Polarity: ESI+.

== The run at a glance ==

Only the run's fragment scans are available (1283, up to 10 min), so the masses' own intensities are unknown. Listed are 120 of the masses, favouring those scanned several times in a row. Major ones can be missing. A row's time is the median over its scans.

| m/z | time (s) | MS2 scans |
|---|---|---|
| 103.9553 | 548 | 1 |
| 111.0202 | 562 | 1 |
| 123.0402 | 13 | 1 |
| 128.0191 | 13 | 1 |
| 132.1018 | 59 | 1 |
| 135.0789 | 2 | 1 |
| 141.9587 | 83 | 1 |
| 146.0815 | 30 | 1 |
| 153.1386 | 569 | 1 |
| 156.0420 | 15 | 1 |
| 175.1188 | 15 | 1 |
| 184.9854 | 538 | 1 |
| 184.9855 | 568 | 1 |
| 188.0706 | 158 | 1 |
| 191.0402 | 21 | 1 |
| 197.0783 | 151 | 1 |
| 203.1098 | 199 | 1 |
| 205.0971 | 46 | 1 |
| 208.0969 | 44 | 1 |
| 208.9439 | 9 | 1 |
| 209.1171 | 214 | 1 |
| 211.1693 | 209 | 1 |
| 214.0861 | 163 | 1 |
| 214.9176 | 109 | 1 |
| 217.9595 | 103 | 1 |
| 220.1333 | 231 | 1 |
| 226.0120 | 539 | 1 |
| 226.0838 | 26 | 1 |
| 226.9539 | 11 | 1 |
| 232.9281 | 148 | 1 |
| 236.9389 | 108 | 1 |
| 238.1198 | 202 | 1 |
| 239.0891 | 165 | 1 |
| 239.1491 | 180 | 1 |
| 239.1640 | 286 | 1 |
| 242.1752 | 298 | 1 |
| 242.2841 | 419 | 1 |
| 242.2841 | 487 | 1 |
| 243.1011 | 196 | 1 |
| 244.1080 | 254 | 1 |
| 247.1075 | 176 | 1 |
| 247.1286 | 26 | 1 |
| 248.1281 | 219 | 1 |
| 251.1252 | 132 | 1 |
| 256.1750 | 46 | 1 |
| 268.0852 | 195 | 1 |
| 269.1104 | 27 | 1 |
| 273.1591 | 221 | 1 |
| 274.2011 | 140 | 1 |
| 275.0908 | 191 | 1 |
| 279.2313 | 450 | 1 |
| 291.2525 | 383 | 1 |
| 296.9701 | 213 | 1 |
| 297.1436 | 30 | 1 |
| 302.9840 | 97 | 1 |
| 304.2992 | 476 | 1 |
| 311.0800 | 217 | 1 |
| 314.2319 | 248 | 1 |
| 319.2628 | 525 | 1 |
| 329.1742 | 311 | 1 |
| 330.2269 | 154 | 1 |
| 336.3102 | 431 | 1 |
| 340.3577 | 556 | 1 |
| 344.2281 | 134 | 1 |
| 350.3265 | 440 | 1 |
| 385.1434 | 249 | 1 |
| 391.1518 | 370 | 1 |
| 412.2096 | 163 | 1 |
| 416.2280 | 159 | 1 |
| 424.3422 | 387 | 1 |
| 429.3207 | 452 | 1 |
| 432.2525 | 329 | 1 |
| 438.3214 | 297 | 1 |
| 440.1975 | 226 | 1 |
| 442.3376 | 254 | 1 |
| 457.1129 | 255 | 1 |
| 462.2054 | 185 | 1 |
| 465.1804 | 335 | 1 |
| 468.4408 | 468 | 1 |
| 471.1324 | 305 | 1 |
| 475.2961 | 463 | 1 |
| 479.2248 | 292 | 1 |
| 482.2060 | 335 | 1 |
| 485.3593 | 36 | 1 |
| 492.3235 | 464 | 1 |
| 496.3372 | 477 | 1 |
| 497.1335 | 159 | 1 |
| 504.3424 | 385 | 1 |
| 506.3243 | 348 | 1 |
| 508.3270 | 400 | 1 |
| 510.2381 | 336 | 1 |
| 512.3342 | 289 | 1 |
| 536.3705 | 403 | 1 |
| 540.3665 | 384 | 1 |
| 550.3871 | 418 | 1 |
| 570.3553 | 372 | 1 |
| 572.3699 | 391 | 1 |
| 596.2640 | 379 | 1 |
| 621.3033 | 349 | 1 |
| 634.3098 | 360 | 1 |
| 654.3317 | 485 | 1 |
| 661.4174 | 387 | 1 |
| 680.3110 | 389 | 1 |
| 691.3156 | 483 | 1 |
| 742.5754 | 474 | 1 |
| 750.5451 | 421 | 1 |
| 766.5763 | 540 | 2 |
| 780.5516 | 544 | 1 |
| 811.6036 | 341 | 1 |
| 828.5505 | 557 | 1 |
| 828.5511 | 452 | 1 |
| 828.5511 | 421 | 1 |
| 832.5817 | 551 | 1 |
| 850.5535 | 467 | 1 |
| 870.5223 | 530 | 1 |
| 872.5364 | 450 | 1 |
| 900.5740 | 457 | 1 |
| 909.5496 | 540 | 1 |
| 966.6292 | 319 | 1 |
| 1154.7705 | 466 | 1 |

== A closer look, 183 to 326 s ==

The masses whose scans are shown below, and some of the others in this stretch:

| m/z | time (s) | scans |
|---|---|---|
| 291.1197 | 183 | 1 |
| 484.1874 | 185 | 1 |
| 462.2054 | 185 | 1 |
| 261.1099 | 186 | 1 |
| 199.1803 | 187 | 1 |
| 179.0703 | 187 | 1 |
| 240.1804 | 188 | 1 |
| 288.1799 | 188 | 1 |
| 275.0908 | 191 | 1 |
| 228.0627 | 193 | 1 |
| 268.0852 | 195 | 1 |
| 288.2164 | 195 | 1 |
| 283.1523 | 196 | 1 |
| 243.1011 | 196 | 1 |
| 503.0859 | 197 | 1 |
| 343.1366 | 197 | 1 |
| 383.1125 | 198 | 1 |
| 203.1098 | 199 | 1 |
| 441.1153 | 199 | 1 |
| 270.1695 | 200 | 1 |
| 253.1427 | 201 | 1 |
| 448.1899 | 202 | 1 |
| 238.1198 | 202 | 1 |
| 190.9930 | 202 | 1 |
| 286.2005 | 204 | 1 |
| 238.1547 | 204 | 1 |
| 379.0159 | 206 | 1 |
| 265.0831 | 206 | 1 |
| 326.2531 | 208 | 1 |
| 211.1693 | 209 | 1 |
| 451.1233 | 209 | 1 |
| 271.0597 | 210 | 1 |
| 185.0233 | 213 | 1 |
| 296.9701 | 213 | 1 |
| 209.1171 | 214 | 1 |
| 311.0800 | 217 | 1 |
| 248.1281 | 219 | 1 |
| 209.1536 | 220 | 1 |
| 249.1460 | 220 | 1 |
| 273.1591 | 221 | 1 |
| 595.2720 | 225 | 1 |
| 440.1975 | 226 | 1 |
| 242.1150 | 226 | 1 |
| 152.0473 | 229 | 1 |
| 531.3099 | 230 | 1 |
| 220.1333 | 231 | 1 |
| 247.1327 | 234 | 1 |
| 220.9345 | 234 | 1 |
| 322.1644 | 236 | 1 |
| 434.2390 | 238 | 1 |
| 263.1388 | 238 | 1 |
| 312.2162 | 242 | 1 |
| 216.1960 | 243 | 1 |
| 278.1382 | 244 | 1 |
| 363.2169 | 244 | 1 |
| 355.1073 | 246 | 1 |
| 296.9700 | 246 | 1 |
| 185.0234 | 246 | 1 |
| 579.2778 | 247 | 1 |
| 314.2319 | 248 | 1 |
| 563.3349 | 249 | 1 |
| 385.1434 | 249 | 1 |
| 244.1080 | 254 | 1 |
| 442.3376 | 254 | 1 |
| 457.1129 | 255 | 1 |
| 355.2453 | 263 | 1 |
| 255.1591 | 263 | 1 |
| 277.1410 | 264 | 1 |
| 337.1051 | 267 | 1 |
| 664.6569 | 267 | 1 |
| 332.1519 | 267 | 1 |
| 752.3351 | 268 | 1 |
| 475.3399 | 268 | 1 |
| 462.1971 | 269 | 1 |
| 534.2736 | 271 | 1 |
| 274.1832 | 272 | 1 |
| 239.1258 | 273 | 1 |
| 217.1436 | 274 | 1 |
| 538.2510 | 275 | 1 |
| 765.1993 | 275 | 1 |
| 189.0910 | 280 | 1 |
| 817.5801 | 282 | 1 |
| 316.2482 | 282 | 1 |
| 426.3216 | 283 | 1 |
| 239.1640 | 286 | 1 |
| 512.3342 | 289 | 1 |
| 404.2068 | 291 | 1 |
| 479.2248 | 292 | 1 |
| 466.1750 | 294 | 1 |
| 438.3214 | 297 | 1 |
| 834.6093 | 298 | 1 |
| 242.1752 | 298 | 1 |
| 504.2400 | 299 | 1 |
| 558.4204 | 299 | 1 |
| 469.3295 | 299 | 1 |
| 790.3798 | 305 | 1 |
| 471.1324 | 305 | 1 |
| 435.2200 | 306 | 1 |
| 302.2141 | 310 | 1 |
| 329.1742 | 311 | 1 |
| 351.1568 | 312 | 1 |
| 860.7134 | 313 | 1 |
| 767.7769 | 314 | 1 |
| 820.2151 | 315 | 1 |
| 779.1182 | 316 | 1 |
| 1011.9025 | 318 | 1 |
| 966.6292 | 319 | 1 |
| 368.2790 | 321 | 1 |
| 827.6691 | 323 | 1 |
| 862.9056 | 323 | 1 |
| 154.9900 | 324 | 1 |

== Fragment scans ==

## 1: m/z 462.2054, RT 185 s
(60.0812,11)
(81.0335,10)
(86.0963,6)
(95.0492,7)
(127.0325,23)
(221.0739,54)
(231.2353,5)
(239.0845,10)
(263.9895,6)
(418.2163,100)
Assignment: Neutral losses: CO2 to 418.2163. Candidate ion formulas, none certain: C23H32N3O5S+, score 0.75. If right, neutral C23H31N3O5S, [M+H]+. If C23H32N3O5S+: peaks explained: 418.2163 C22H32N3O3S+, 221.0739 C11H13N2OS+, 127.0325 C5H7N2S+, 95.0492 C6H7O+, 86.0963 C5H12N+, 81.0335 C5H5O+, 60.0812 C3H10N+.

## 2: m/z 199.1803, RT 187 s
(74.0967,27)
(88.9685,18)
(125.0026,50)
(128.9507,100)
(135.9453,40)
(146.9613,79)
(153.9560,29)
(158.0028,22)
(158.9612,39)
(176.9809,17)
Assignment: Ion C11H23N2O+, likely [M+H]+ of C11H22N2O; structure open. Much of the strong signal is not assigned to this ion.

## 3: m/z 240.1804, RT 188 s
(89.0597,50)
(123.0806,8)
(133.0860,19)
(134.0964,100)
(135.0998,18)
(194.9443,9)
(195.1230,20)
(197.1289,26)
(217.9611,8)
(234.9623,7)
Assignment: Best ion formula, uncertain: C10H26NO5+. The call may need more than this one scan. Much of the strong signal is not assigned to this ion.

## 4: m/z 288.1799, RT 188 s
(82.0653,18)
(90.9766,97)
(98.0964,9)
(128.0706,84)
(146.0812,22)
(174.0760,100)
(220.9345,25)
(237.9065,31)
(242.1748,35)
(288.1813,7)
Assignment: Best ion formula, uncertain: C14H26NO5+. Another ion of the same compound would help confirm this. Estimated probability 0.63.
Fragment ions: 82.0653: C5H8N+; 98.0964: C6H12N+; 128.0706: C6H10NO2+; 146.0812: C6H12NO3+; 174.0760: C7H12NO4+; 242.1748: C13H24NO3+ (CH2O2 lost); 288.1813: precursor

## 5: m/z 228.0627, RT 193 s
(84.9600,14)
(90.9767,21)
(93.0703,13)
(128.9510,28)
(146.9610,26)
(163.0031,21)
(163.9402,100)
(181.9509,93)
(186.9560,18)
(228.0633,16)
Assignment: Likely inorganic or metal-containing ion. Estimated probability 0.80.

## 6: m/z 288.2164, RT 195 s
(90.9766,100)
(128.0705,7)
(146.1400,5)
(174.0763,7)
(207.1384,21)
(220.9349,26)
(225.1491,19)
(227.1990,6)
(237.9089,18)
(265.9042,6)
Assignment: Likely inorganic or metal-containing ion. Estimated probability 0.80.

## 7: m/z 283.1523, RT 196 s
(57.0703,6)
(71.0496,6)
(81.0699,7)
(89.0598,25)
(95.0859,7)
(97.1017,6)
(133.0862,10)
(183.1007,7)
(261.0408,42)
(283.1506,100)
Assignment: Small ions: 133.0862 C6H13O3+, 97.1017 C7H13+, 95.0859 C7H11+, 89.0598 C4H9O2+, 81.0699 C6H9+, 71.0496 C4H7O+, 57.0703 C4H9+.

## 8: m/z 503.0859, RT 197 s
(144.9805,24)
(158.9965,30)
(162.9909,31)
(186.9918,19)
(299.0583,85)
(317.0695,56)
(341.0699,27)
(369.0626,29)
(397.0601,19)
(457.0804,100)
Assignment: Neutral losses: CH2O2 to 457.0804.

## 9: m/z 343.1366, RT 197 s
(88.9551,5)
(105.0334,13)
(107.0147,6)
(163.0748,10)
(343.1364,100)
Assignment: Best ion formula, uncertain: C19H20NO5+. The selected precursor is its M+1 isotope peak. Estimated probability 0.68.

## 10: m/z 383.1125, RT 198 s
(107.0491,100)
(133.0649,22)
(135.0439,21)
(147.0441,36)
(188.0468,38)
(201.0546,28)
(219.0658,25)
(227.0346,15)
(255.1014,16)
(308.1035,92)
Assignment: Best ion formula, uncertain: C21H19O7+. Estimated probability 0.69.
Fragment ions: 107.0491: C7H7O+; 133.0649: C9H9O+; 135.0439: C8H7O2+; 147.0441: C9H7O2+; 188.0468: C11H8O3+•; 201.0546: C12H9O3+; 219.0658: C12H11O4+; 227.0346: C13H7O4+; 255.1014: C16H15O3+; 308.1035: C19H16O4+•

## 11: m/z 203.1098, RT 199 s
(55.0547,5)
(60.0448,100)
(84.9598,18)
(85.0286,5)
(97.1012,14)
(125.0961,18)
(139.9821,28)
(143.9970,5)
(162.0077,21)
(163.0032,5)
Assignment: Ion formula C10H19O2S+; adduct and structure open. A better scan would help confirm this. Much of the strong signal is not assigned to this ion.

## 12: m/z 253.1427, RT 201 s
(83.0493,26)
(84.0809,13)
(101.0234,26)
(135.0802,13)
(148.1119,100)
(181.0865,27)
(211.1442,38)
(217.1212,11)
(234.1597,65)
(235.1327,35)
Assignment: Neutral losses: H2O to 235.1327, 2 H2O to 217.1212. Small ions: 148.1119 C10H14N+, 101.0234 C4H5O3+, 84.0809 C5H10N+, 83.0493 C5H7O+.

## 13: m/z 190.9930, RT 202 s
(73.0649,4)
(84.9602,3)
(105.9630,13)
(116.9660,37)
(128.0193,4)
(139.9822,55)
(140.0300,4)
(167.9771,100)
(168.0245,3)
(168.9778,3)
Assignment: Likely inorganic or metal-containing ion. Estimated probability 0.80.

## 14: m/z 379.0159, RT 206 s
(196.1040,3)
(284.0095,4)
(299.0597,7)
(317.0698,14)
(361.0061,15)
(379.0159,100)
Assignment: Neutral losses: H2O to 361.0061, SO3 to 299.0597.

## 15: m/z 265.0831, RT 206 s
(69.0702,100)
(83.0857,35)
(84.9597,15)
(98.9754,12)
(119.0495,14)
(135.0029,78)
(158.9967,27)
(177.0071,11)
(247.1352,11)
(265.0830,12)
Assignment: Best ion formula, uncertain: C12H18KO4+. Another ion of the same compound would help confirm this.

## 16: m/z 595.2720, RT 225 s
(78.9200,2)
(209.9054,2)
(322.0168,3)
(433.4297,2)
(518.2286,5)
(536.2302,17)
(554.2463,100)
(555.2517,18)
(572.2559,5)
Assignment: Best ion formula, uncertain: C26H47N2O9S2+. Another ion of the same compound would help confirm this. Estimated probability 0.62.
Fragment ions: 554.2463: C24H44NO9S2+ (C2H3N lost)

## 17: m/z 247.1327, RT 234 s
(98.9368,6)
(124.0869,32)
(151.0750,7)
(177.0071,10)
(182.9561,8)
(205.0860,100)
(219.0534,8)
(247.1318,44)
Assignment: Ion formula C15H19O3+; adduct and structure open. A better scan would help confirm this. Estimated probability 0.97.
Fragment ions: 151.0750: C9H11O2+ (C6H8O lost); 205.0860: C12H13O3+ (C3H6 lost); 247.1318: precursor

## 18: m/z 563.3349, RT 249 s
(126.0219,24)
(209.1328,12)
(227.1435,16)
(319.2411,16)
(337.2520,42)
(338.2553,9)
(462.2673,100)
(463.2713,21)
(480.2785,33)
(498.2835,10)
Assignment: Ion C27H51N2O8S+, likely [M+NH4]+ of C27H47NO8S; structure open. Estimated probability 0.82.
Fragment ions: 126.0219: C2H8NO3S+; 227.1435: C16H19O+; 462.2673: C26H40NO4S+; 480.2785: C26H42NO5S+
Possible structures for C27H47NO8S [M+NH4]+ (probability): CC(CCC(=O)NCCS(=O)(=O)O)C1CCC2C3C(O)CC4CC(OCO)CCC4(C)C3CC(O)C12C (in silico) (11%); CC(CCC(=O)NCCS(=O)(=O)O)C1CCC2C3C(OCO)CC4CC(O)CCC4(C)C3CC(O)C12C (in silico) (3%); something else (86%)

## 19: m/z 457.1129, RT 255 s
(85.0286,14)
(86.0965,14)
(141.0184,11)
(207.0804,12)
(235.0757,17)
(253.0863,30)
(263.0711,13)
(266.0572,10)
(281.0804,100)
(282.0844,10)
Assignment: Neutral losses: C6H8O6 to 281.0804. Small ions: 141.0184 C6H5O4+, 86.0965 C5H12N+, 85.0286 C4H5O2+.

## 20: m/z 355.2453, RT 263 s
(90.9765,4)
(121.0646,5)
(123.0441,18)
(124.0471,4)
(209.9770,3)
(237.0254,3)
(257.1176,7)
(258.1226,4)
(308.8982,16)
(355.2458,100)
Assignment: Ion formula C18H36NaO5+; adduct and structure open. Another ion of the same compound would help confirm this.

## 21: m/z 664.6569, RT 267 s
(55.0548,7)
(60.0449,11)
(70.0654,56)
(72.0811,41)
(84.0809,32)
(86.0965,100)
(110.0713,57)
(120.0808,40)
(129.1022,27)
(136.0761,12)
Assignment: Small ions: 136.0761 C8H10NO+, 129.1022 C6H13N2O+, 120.0808 C8H10N+, 110.0713 C5H8N3+, 86.0965 C5H12N+, 84.0809 C5H10N+, 72.0811 C4H10N+, 70.0654 C4H8N+, 60.0449 C2H6NO+, 55.0548 C4H7+.

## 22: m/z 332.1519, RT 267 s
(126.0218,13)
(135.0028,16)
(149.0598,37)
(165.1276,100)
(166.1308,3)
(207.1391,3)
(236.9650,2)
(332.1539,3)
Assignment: Small ions: 165.1276 C11H17O+. Candidate ion formulas, none certain: C15H26NO5S+, score 0.23.

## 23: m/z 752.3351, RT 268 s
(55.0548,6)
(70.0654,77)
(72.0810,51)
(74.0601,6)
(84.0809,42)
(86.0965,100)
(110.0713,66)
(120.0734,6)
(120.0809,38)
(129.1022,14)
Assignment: Small ions: 129.1022 C6H13N2O+, 120.0809 C8H10N+, 110.0713 C5H8N3+, 86.0965 C5H12N+, 84.0809 C5H10N+, 74.0601 C3H8NO+, 72.0810 C4H10N+, 70.0654 C4H8N+, 55.0548 C4H7+.

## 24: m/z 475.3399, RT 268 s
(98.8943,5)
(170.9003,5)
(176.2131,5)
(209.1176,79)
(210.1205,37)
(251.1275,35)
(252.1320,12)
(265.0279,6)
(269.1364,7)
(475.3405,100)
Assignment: Best ion formula, uncertain: C29H47O5+. A better scan would help confirm this. Estimated probability 0.57.
Fragment ions: 209.1176: C12H17O3+; 251.1275: C14H19O4+; 475.3405: precursor

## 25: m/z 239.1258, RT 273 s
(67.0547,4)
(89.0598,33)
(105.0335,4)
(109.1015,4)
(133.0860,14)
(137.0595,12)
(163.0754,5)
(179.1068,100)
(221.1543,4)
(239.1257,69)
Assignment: Ion C11H20NaO4+, likely [M+Na]+ of C11H20O4; structure open. Another ion of the same compound would help confirm this. Estimated probability 0.72.
Fragment ions: 89.0598: C4H9O2+; 133.0860: C6H13O3+; 137.0595: C8H9O2+; 179.1068: C11H15O2+; 239.1257: precursor

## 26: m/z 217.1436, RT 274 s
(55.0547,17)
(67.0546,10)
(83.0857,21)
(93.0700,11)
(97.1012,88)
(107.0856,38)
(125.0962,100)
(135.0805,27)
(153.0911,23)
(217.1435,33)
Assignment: Comes out with scan 25, and together they fit one molecule, C11H20O4, as [M+Na]+ there and [M+H]+ here. [M+H]+ of C11H20O4; best candidate, uncertain: azelaic acid monoethyl ester, CCOC(=O)CCCCCCCC(=O)O. Estimated probability 0.54.
Fragment ions: 55.0547: C4H7+; 67.0546: C5H7+; 83.0857: C6H11+; 93.0700: C7H9+; 97.1012: C7H13+; 107.0856: C8H11+; 125.0962: C8H13O+ (C3H8O3 lost); 135.0805: C9H11O+; 153.0911: C9H13O2+; 217.1435: precursor
Possible structures for C11H20O4 [M+H]+ (probability): azelaic acid monoethyl ester, CCOC(=O)CCCCCCCC(=O)O (54%); Undecanedioic acid, O=C(O)CCCCCCCCCC(=O)O (3%); something else (43%)

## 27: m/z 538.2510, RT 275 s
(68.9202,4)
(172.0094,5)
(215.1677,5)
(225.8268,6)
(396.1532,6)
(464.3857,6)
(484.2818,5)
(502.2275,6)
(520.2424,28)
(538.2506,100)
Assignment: Best ion formula, uncertain: C30H34F2N3O4+. A better scan would help confirm this. Estimated probability 0.70.
Fragment ions: 502.2275: C30H31FN2O4+•; 520.2424: C30H32F2N3O3+ (H2O lost); 538.2506: precursor
Possible structures for C30H33F2N3O4 [M+H]+ (probability): CC(C)(O)c1ccc(CN2CCC(c3ccc4ncc(C5CCC(=O)NC5=O)cc4c3F)C(C)(O)C2)cc1F (7%); Cc1cccc(C(F)F)c1Oc1ccc(C(C)(C)O)cc1-c1cn(C)c(=O)c2[nH]c(C(=O)NC(C)(C)C)cc12 (4%); something else (89%)

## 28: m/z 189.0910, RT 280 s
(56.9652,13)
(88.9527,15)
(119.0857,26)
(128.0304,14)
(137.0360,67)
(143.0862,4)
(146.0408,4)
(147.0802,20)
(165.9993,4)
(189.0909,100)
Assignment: Best ion formula, uncertain: C12H13O2+.

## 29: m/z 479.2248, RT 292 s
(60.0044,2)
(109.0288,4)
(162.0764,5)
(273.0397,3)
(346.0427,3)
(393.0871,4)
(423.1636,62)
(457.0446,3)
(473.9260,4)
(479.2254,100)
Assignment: Neutral losses: C4H8 to 423.1636. Small ions: 109.0288 C6H5O2+.

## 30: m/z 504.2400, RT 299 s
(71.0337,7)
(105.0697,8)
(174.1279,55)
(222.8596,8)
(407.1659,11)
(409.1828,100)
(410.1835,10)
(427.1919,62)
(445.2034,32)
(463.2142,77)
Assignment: Candidate ion formulas, none certain: C18H38N3O13+, score 0.62; C27H38NO6S+, score 0.12. If C18H38N3O13+: fragment formulas: 463.2142 C16H35N2O13+, 445.2034 C16H33N2O12+, 427.1919 C16H31N2O11+, 409.1828 C16H29N2O10+, 407.1659 C16H27N2O10+, 174.1279 C12H16N+, 105.0697 C8H9+.

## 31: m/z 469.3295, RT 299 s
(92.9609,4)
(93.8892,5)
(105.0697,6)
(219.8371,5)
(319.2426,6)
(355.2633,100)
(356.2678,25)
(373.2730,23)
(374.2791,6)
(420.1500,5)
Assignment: Best ion formula, uncertain: C25H45N2O6+. A better scan would help confirm this. Estimated probability 0.61.
Fragment ions: 105.0697: C8H9+; 319.2426: C24H31+; 355.2633: C24H35O2+; 373.2730: C24H37O3+
Possible structures for C25H41NO6 [M+NH4]+ (probability): CC(CCC(=O)O)C1CCC2C3C(O)CC4CC(OC(N)=O)CCC4(C)C3CC(O)C12C (in silico) (12%); something else (88%)

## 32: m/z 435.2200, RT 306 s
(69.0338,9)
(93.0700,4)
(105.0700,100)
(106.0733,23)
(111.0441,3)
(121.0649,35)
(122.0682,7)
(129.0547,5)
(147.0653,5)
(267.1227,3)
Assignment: Small ions: 147.0653 C6H11O4+, 121.0649 C8H9O+, 105.0700 C8H9+, 69.0338 C4H5O+.

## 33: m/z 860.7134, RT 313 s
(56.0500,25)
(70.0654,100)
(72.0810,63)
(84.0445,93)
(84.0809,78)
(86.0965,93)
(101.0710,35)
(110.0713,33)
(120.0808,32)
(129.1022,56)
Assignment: Small ions: 129.1022 C6H13N2O+, 120.0808 C8H10N+, 110.0713 C5H8N3+, 101.0710 C4H9N2O+, 86.0965 C5H12N+, 84.0809 C5H10N+, 84.0445 C4H6NO+, 72.0810 C4H10N+, 70.0654 C4H8N+, 56.0500 C3H6N+.

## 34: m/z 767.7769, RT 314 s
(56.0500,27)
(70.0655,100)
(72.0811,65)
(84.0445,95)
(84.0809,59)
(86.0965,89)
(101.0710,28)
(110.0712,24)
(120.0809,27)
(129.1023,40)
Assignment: Small ions: 129.1023 C6H13N2O+, 120.0809 C8H10N+, 110.0712 C5H8N3+, 101.0710 C4H9N2O+, 86.0965 C5H12N+, 84.0809 C5H10N+, 84.0445 C4H6NO+, 72.0811 C4H10N+, 70.0655 C4H8N+, 56.0500 C3H6N+.

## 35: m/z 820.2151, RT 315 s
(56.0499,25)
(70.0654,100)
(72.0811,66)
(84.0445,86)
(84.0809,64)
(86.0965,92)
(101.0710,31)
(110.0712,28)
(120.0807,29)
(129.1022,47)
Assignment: Small ions: 129.1022 C6H13N2O+, 120.0807 C8H10N+, 110.0712 C5H8N3+, 101.0710 C4H9N2O+, 86.0965 C5H12N+, 84.0809 C5H10N+, 84.0445 C4H6NO+, 72.0811 C4H10N+, 70.0654 C4H8N+, 56.0499 C3H6N+.

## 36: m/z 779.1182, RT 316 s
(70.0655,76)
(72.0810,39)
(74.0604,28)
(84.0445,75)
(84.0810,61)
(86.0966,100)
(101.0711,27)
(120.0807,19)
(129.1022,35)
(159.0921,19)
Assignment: Small ions: 159.0921 C10H11N2+, 129.1022 C6H13N2O+, 120.0807 C8H10N+, 101.0711 C4H9N2O+, 86.0966 C5H12N+, 84.0810 C5H10N+, 84.0445 C4H6NO+, 74.0604 C3H8NO+, 72.0810 C4H10N+, 70.0655 C4H8N+.

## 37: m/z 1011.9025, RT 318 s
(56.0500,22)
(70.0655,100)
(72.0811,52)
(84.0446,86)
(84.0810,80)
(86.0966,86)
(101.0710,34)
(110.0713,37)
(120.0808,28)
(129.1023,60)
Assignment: Small ions: 129.1023 C6H13N2O+, 120.0808 C8H10N+, 110.0713 C5H8N3+, 101.0710 C4H9N2O+, 86.0966 C5H12N+, 84.0810 C5H10N+, 84.0446 C4H6NO+, 72.0811 C4H10N+, 70.0655 C4H8N+, 56.0500 C3H6N+.

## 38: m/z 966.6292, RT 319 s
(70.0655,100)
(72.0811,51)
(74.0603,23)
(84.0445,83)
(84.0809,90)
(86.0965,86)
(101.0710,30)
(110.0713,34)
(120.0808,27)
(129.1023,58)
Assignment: Small ions: 129.1023 C6H13N2O+, 120.0808 C8H10N+, 110.0713 C5H8N3+, 101.0710 C4H9N2O+, 86.0965 C5H12N+, 84.0809 C5H10N+, 84.0445 C4H6NO+, 74.0603 C3H8NO+, 72.0811 C4H10N+, 70.0655 C4H8N+.

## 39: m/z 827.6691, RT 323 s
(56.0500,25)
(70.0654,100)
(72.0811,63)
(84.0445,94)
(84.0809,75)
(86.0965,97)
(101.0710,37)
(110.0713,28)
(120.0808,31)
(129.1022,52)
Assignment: Small ions: 129.1022 C6H13N2O+, 120.0808 C8H10N+, 110.0713 C5H8N3+, 101.0710 C4H9N2O+, 86.0965 C5H12N+, 84.0809 C5H10N+, 84.0445 C4H6NO+, 72.0811 C4H10N+, 70.0654 C4H8N+, 56.0500 C3H6N+.

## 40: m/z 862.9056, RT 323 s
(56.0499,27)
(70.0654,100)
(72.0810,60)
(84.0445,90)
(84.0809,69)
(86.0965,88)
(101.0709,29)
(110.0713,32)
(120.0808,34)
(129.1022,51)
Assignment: Small ions: 129.1022 C6H13N2O+, 120.0808 C8H10N+, 110.0713 C5H8N3+, 101.0709 C4H9N2O+, 86.0965 C5H12N+, 84.0809 C5H10N+, 84.0445 C4H6NO+, 72.0810 C4H10N+, 70.0654 C4H8N+, 56.0499 C3H6N+.

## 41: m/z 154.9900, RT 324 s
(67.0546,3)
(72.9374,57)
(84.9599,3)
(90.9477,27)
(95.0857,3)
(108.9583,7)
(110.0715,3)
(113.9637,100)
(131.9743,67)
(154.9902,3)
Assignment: Likely inorganic or metal-containing ion. Estimated probability 0.80.

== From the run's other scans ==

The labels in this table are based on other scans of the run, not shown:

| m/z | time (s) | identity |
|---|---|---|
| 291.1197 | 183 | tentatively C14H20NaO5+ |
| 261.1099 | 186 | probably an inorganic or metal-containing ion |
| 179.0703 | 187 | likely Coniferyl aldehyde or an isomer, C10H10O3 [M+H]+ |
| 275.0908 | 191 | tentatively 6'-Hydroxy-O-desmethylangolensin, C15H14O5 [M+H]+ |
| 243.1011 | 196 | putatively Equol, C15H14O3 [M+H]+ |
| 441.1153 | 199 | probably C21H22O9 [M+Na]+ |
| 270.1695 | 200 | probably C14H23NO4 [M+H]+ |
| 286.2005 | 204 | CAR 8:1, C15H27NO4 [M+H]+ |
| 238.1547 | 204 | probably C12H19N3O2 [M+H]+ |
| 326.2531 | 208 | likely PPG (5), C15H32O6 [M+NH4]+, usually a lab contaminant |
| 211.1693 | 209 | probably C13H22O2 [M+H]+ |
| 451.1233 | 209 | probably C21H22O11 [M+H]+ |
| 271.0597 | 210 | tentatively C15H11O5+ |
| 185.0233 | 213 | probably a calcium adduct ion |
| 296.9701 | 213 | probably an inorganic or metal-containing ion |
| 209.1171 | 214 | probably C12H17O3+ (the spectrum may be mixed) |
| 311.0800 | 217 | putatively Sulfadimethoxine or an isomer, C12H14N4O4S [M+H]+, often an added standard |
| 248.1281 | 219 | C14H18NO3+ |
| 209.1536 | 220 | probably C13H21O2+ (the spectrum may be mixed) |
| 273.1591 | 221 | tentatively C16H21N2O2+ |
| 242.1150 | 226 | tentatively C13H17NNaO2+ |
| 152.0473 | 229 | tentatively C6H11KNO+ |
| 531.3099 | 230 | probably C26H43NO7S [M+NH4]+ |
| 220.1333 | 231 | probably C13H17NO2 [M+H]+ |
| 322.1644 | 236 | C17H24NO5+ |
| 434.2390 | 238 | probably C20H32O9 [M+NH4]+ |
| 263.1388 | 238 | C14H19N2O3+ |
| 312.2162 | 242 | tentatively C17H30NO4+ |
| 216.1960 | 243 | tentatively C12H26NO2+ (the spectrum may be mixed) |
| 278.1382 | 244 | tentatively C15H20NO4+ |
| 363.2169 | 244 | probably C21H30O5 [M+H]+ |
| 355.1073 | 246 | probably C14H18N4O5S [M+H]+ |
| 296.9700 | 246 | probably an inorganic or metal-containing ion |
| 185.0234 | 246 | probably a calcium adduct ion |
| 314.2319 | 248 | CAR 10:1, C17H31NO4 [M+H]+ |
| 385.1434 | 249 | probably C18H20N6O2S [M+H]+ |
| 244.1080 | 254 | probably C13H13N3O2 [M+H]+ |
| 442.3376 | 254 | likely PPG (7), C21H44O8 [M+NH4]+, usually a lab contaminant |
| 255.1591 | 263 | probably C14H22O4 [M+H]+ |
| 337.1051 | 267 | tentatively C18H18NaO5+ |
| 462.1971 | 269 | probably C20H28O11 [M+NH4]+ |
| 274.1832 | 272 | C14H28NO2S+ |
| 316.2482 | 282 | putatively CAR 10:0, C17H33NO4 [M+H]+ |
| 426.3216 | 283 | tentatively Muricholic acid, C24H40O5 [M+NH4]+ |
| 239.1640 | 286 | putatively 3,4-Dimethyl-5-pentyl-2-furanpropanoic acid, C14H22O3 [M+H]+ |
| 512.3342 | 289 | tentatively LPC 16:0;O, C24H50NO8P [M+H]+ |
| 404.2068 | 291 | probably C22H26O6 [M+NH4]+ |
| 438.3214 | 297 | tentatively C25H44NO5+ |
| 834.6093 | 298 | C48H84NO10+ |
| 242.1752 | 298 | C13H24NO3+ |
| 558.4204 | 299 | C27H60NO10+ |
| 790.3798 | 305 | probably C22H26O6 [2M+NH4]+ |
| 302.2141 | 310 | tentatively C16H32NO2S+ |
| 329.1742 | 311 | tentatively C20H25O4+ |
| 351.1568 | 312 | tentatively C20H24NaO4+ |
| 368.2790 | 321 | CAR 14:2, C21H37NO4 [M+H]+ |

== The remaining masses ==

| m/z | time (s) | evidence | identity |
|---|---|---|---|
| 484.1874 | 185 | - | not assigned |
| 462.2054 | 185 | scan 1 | not assigned |
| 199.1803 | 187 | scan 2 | probably C11H22N2O [M+H]+ (the spectrum may be mixed) |
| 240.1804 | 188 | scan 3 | tentatively C10H26NO5+ (the spectrum may be mixed) |
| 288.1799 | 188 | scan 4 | tentatively C14H26NO5+ |
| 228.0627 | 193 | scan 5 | probably an inorganic or metal-containing ion |
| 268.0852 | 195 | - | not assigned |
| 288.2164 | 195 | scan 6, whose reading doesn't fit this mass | not assigned |
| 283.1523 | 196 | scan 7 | not assigned |
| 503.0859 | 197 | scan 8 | not assigned |
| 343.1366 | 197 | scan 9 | perhaps an isotope peak of C19H20NO5+ |
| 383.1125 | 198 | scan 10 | tentatively C21H19O7+ |
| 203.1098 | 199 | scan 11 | probably C10H19O2S+ (the spectrum may be mixed) |
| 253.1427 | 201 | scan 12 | not assigned |
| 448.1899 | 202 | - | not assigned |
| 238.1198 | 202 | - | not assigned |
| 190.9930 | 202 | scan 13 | probably an inorganic or metal-containing ion |
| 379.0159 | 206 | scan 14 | not assigned |
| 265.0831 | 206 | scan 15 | tentatively C12H18KO4+ |
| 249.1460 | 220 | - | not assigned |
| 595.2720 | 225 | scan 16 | tentatively C26H47N2O9S2+ |
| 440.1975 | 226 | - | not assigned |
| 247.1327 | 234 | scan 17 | probably C15H19O3+ |
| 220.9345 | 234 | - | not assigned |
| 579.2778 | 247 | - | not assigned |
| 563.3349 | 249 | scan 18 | probably C27H47NO8S [M+NH4]+ |
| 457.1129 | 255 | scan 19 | not assigned |
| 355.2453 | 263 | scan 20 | probably C18H36NaO5+ |
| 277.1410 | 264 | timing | probably [M+Na]+ of the molecule that gives 255.1591 (C14H22O4) |
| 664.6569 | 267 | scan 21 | not assigned |
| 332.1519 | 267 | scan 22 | not assigned |
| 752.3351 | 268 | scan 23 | not assigned |
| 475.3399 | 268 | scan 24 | tentatively C29H47O5+ |
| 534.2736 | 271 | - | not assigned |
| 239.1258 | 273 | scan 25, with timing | probably [M+Na]+ of the molecule that gives 217.1436 (tentatively azelaic acid monoethyl ester) |
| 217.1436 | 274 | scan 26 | tentatively azelaic acid monoethyl ester, C11H20O4 [M+H]+ |
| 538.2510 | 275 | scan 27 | tentatively C30H34F2N3O4+ |
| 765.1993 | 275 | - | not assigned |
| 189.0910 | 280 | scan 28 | tentatively C12H13O2+ |
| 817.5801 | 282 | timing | probably [2M+H]+ of the molecule that gives 426.3216 (tentatively Muricholic acid) |
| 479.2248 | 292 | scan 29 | not assigned |
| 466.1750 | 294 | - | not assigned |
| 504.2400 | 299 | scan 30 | not assigned |
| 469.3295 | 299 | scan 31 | tentatively C25H45N2O6+ |
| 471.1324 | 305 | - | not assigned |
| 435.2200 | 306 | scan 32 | not assigned |
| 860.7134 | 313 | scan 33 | not assigned |
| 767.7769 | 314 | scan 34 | not assigned |
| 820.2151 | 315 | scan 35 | not assigned |
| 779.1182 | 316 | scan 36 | not assigned |
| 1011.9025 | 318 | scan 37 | not assigned |
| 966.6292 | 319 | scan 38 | not assigned |
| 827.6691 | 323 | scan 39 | not assigned |
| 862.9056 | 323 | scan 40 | not assigned |
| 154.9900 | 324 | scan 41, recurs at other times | probably an inorganic or metal-containing ion (perhaps background, or a peak's tail) |

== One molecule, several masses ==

- At 263 s, 2 masses probably come from one molecule, C14H22O4: 255.1591 [M+H]+ and 277.1410 [M+Na]+.
- At 274 s, 2 masses probably come from one molecule, tentatively azelaic acid monoethyl ester (C11H20O4): 217.1436 [M+H]+ and 239.1258 [M+Na]+.
- At 283 s, 2 masses probably come from one molecule, tentatively Muricholic acid (C24H40O5): 426.3216 [M+NH4]+ and 817.5801 [2M+H]+.